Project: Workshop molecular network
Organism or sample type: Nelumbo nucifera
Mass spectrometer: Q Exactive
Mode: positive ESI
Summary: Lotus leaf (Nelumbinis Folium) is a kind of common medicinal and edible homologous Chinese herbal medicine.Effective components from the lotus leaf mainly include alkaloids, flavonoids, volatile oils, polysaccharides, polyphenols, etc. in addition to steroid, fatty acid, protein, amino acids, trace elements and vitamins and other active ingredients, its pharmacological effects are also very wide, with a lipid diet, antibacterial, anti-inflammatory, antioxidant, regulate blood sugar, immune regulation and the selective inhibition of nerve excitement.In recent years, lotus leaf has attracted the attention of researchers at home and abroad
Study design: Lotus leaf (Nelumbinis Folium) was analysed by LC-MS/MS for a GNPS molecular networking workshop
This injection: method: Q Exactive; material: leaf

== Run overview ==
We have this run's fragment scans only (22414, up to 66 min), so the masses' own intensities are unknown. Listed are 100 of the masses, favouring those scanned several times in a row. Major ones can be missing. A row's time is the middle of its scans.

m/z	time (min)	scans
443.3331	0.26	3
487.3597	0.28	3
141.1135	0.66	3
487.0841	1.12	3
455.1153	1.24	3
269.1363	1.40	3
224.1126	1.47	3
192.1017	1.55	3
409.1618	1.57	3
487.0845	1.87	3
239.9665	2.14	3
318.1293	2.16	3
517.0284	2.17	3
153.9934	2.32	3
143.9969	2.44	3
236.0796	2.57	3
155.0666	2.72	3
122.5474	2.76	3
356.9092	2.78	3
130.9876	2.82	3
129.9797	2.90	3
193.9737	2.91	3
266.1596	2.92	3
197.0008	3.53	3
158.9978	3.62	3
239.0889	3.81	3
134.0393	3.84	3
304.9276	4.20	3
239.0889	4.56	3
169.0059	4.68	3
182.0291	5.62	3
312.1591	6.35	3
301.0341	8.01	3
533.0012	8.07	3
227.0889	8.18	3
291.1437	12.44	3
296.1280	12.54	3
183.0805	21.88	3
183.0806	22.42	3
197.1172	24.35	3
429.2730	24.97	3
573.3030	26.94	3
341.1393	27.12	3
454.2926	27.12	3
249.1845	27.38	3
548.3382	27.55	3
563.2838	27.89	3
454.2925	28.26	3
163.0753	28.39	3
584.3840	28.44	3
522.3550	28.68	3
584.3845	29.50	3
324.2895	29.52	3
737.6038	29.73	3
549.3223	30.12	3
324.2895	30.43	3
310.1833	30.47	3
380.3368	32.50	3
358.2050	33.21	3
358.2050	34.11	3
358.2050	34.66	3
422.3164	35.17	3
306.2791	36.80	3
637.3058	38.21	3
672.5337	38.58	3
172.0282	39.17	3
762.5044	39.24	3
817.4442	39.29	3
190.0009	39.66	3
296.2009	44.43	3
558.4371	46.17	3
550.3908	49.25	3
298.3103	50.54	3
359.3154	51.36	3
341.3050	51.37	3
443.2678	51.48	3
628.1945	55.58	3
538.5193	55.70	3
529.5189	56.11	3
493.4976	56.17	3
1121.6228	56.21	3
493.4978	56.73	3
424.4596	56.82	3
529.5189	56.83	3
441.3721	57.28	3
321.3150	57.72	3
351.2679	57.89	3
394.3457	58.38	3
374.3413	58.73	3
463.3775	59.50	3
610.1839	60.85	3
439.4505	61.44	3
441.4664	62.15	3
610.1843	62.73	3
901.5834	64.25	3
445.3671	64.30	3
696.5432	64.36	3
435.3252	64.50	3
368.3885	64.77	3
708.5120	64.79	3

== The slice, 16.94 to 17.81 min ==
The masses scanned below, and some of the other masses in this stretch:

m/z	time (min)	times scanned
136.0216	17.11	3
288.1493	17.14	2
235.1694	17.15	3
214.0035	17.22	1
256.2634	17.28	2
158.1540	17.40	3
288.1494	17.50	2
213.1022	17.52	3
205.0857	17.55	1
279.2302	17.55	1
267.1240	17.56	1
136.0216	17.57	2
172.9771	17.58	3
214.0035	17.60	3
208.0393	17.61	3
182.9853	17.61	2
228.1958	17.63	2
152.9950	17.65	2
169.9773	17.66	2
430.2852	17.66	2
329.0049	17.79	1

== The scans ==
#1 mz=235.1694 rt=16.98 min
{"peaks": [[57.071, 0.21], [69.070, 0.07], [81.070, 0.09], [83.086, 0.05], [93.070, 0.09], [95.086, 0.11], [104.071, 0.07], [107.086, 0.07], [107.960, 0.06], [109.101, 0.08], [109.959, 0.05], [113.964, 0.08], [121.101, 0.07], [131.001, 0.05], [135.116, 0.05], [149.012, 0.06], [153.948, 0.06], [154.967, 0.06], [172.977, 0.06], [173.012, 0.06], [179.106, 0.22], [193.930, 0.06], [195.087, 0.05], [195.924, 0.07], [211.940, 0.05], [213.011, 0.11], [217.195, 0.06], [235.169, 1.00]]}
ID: Composition C15H23O2+; not identified further. Confidence 0.98.
Peaks:
- 235.169 precursor
- 179.106 C11H15O2+
- 135.116 C10H15+
- 121.101 C9H13+
- 109.101 C8H13+
- 107.086 C8H11+
- 95.086 C7H11+
- 93.070 C7H9+
- 83.086 C6H11+
- 81.070 C6H9+
- 69.070 C5H9+
- 57.071 C4H9+

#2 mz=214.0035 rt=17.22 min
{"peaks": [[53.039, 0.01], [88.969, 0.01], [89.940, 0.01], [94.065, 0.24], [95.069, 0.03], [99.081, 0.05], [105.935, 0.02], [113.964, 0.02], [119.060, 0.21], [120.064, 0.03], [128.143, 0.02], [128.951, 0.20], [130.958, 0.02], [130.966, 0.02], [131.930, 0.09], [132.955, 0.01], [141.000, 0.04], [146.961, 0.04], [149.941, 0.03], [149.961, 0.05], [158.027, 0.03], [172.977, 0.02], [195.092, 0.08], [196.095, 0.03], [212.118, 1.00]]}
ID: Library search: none. No confident formula.

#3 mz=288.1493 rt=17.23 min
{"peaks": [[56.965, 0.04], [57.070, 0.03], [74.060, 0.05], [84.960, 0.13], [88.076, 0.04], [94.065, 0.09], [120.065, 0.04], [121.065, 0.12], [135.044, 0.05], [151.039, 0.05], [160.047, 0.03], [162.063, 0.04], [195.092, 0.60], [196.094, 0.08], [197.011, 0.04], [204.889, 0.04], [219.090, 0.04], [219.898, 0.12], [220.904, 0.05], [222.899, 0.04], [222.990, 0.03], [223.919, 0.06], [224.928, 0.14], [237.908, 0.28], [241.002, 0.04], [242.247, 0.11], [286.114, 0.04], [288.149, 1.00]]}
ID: C19H18N3+; most likely C19H17N3 as [M+H]+. No structure assigned.

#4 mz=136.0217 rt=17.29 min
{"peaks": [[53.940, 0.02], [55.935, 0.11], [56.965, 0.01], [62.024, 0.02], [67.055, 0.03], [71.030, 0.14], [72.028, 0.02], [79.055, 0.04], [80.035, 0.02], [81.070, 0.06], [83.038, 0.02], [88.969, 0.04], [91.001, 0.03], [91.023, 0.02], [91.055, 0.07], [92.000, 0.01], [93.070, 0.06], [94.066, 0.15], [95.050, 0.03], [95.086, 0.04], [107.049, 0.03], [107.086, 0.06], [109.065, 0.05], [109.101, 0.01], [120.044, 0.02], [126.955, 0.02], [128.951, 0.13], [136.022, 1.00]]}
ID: Likely inorganic or metal-containing ion. This scan alone may not settle the call. Confidence 0.78.

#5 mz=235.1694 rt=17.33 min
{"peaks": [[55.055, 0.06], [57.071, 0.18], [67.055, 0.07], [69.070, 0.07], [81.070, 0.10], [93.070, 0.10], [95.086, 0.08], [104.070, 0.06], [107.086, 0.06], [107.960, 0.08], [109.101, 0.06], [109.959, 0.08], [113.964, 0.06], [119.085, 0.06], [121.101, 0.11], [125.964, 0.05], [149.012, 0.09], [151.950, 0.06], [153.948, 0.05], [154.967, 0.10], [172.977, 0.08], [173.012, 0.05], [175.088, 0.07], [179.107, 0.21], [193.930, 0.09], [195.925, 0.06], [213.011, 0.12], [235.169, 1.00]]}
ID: Tentative composition C15H23O2+.

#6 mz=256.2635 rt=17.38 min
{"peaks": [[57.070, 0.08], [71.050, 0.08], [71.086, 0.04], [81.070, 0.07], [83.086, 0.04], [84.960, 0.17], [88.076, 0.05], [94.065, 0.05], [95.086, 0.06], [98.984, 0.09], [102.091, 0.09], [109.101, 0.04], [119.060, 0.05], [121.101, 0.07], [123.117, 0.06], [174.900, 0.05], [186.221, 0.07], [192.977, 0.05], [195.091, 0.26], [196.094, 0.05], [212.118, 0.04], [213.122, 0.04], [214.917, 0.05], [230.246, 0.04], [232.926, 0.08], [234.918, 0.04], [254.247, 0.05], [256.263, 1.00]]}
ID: Composition C16H34NO+; not identified further.

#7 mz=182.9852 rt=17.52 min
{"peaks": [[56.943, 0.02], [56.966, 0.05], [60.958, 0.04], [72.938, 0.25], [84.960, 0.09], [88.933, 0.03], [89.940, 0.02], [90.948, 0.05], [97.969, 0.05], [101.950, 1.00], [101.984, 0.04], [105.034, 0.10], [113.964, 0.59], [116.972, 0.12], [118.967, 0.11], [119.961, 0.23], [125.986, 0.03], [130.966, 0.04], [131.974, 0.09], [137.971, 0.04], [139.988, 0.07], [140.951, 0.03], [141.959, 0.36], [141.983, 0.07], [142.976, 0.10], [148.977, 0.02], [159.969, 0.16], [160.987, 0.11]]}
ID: Likely inorganic or metal-containing ion. Confidence 0.80.

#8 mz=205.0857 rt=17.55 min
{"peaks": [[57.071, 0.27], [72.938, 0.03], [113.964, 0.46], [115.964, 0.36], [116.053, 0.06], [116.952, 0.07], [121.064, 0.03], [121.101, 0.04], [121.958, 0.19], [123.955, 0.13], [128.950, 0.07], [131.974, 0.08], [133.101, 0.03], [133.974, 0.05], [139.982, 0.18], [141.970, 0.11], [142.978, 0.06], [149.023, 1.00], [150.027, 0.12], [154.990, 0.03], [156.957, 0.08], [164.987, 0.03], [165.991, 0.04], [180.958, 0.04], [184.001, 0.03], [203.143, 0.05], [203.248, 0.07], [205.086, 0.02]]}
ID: Tentative composition C12H13O3+.

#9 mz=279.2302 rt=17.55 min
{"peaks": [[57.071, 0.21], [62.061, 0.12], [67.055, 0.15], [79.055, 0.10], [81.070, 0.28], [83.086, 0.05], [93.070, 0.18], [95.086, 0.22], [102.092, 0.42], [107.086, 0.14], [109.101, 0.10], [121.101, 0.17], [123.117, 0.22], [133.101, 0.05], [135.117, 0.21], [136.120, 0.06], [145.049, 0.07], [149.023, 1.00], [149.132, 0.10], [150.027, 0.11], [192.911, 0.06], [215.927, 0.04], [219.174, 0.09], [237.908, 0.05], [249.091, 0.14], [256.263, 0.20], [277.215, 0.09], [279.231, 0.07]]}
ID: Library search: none. No confident formula. Fragments with one fitting formula: 149.132 C11H17+, 135.117 C10H15+, 133.101 C10H13+, 123.117 C9H15+, 121.101 C9H13+, 109.101 C8H13+, 107.086 C8H11+, 95.086 C7H11+, 79.055 C6H7+.

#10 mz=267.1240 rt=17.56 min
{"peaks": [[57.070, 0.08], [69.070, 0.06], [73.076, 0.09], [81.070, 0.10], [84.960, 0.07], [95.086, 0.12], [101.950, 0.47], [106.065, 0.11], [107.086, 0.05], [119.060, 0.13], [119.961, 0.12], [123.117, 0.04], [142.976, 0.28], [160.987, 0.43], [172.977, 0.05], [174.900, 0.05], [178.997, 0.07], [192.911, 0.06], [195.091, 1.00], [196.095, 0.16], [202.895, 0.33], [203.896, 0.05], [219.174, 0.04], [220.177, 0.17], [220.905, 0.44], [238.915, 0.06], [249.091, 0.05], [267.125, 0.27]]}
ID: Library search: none. No confident formula. Fragments with one fitting formula: 119.060 C7H7N2+, 107.086 C8H11+, 106.065 C7H8N+, 95.086 C7H11+, 81.070 C6H9+, 73.076 C3H9N2+.

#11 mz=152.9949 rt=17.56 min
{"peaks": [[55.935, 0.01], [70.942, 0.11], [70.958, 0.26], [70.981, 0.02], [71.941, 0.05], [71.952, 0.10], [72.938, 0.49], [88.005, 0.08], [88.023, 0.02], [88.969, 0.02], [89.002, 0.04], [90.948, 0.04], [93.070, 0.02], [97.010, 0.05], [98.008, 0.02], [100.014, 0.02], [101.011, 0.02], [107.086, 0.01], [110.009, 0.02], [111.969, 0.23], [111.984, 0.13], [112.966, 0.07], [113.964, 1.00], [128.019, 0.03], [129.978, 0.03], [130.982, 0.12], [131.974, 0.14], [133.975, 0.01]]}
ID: Likely inorganic or metal-containing ion. Confidence 0.80.

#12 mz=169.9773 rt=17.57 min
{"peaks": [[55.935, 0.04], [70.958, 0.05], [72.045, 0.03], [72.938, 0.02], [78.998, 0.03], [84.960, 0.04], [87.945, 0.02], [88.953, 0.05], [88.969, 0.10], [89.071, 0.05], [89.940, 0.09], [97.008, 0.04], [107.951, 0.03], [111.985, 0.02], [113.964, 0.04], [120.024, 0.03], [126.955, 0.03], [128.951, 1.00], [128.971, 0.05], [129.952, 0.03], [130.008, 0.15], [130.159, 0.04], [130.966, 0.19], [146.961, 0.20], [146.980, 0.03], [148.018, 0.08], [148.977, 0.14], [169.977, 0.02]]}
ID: Likely iron adduct ion: FeC4H6N2O2+. Confidence 0.97.

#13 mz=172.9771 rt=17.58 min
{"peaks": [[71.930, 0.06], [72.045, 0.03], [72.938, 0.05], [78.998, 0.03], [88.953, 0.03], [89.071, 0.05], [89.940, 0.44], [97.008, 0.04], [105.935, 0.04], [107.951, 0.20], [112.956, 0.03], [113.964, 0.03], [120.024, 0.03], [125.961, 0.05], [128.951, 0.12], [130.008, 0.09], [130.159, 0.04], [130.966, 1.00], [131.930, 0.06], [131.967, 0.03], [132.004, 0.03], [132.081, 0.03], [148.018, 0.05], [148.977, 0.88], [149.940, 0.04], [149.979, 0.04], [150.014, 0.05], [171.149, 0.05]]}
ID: Likely inorganic or metal-containing ion. Confidence 0.80.

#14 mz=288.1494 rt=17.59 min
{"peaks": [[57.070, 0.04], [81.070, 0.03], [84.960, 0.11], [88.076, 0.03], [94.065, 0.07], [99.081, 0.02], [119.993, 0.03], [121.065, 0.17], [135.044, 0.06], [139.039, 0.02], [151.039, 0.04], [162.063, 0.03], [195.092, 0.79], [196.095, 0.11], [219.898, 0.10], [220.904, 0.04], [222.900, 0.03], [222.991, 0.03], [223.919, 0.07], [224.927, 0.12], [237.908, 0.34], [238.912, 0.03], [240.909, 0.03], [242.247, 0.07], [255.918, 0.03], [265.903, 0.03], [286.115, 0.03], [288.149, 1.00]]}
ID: C19H18N3+; most likely C19H17N3 as [M+H]+. No structure assigned.

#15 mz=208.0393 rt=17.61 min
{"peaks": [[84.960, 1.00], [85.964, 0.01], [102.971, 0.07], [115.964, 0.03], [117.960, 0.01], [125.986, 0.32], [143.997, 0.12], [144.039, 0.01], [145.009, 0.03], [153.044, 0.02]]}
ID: Likely inorganic or metal-containing ion. Confidence 0.80.

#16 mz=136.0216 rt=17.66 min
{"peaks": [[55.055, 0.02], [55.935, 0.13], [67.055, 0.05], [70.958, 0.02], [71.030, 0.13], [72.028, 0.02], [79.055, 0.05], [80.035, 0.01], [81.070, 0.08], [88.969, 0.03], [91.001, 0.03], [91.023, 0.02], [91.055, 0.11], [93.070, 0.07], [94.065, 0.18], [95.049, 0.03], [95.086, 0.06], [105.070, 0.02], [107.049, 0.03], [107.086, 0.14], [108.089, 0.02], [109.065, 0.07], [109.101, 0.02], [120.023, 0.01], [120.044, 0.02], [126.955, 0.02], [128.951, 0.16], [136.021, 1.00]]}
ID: Likely inorganic or metal-containing ion. This scan alone may not settle the call. Confidence 0.78.

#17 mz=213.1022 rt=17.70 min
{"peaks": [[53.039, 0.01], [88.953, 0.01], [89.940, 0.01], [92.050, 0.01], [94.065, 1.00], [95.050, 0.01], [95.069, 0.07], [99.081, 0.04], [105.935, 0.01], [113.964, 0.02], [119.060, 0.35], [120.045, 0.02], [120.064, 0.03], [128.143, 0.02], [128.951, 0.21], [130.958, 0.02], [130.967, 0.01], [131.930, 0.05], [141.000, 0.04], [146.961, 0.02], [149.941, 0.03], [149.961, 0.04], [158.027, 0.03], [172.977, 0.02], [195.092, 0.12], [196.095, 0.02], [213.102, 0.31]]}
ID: [M+H]+ of C13H12N2O, probably 1,3-Diphenylurea, O=C(Nc1ccccc1)Nc1ccccc1. Confidence 0.73. Likely class: Benzene and substituted derivatives.
Peaks:
- 213.102 precursor
- 195.092 C13H11N2+
- 119.060 C7H7N2+
- 94.065 C6H8N+
Ranked candidates for C13H12N2O [M+H]+:
- 1,3-Diphenylurea, O=C(Nc1ccccc1)Nc1ccccc1, p=0.73
- not listed, p=0.27

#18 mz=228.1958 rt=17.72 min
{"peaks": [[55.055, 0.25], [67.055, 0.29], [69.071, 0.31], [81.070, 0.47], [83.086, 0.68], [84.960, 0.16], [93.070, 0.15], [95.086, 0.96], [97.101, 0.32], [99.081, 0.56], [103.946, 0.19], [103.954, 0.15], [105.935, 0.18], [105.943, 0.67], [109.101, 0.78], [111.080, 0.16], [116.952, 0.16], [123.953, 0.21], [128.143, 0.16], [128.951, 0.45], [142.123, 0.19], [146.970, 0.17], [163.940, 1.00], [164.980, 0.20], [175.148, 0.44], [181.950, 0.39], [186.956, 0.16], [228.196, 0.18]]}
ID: Composition C13H26NO2+; not identified further. Confidence 0.98.
Peaks:
- 228.196 precursor
- 175.148 C13H19+
- 142.123 C8H16NO+
- 128.143 C8H18N+
- 111.080 C7H11O+
- 109.101 C8H13+
- 99.081 C6H11O+
- 97.101 C7H13+
- 95.086 C7H11+
- 93.070 C7H9+
- 83.086 C6H11+
- 81.070 C6H9+
- 69.071 C5H9+
- 67.055 C5H7+
- 55.055 C4H7+

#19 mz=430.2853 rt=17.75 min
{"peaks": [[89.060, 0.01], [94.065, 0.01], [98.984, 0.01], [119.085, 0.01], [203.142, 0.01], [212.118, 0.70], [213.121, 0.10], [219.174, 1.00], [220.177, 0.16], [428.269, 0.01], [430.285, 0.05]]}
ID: Tentative composition C28H36N3O+. Confidence 0.63.
Peaks:
- 430.285 precursor
- 219.174 C15H23O+
- 212.118 C13H14N3+
Ranked candidates for C28H35N3O [M+H]+:
- CC(C)(C)c1cc(CNC(=Nc2ccccc2)Nc2ccccc2)cc(C(C)(C)C)c1O (in silico), p=0.13
- not listed, p=0.87

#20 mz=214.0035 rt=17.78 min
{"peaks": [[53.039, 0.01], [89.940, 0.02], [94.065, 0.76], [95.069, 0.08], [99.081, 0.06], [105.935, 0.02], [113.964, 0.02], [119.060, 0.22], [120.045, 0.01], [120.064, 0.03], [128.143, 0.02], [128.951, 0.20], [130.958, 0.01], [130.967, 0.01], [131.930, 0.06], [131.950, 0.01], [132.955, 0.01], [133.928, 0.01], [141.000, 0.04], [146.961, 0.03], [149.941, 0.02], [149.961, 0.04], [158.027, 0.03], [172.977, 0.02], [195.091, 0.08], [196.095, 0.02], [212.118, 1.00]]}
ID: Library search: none. No confident formula.

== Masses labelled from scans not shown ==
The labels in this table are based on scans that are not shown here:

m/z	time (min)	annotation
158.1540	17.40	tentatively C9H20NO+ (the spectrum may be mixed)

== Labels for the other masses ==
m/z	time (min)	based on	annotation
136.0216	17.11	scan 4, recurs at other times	probably an inorganic or metal-containing ion (perhaps background, or a peak's tail)
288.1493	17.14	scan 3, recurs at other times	probably C19H17N3 [M+H]+ (perhaps background, or a peak's tail)
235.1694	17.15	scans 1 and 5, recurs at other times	C15H23O2+ (perhaps background, or a peak's tail)
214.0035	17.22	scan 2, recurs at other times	unknown (perhaps background, or a peak's tail)
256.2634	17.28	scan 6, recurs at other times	probably C16H34NO+ (perhaps background, or a peak's tail)
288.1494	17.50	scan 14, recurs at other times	probably C19H17N3 [M+H]+ (perhaps background, or a peak's tail)
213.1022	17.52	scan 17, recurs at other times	likely 1,3-Diphenylurea, C13H12N2O [M+H]+, usually a lab contaminant (perhaps background, or a peak's tail)
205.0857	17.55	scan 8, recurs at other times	tentatively C12H13O3+ (perhaps background, or a peak's tail)
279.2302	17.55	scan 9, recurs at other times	unknown (perhaps background, or a peak's tail)
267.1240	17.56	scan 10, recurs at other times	unknown (perhaps background, or a peak's tail)
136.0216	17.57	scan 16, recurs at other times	probably an inorganic or metal-containing ion (perhaps background, or a peak's tail)
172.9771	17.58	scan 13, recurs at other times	probably an inorganic or metal-containing ion (perhaps background, or a peak's tail)
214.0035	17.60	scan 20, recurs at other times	unknown (perhaps background, or a peak's tail)
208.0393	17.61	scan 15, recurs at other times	probably an inorganic or metal-containing ion (perhaps background, or a peak's tail)
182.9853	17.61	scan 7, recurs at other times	probably an inorganic or metal-containing ion (perhaps background, or a peak's tail)
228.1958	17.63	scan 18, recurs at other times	C13H26NO2+ (perhaps background, or a peak's tail)
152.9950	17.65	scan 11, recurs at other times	probably an inorganic or metal-containing ion (perhaps background, or a peak's tail)
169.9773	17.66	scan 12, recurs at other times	probably an iron adduct ion (perhaps background, or a peak's tail)
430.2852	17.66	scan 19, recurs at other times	tentatively C28H36N3O+ (perhaps background, or a peak's tail)
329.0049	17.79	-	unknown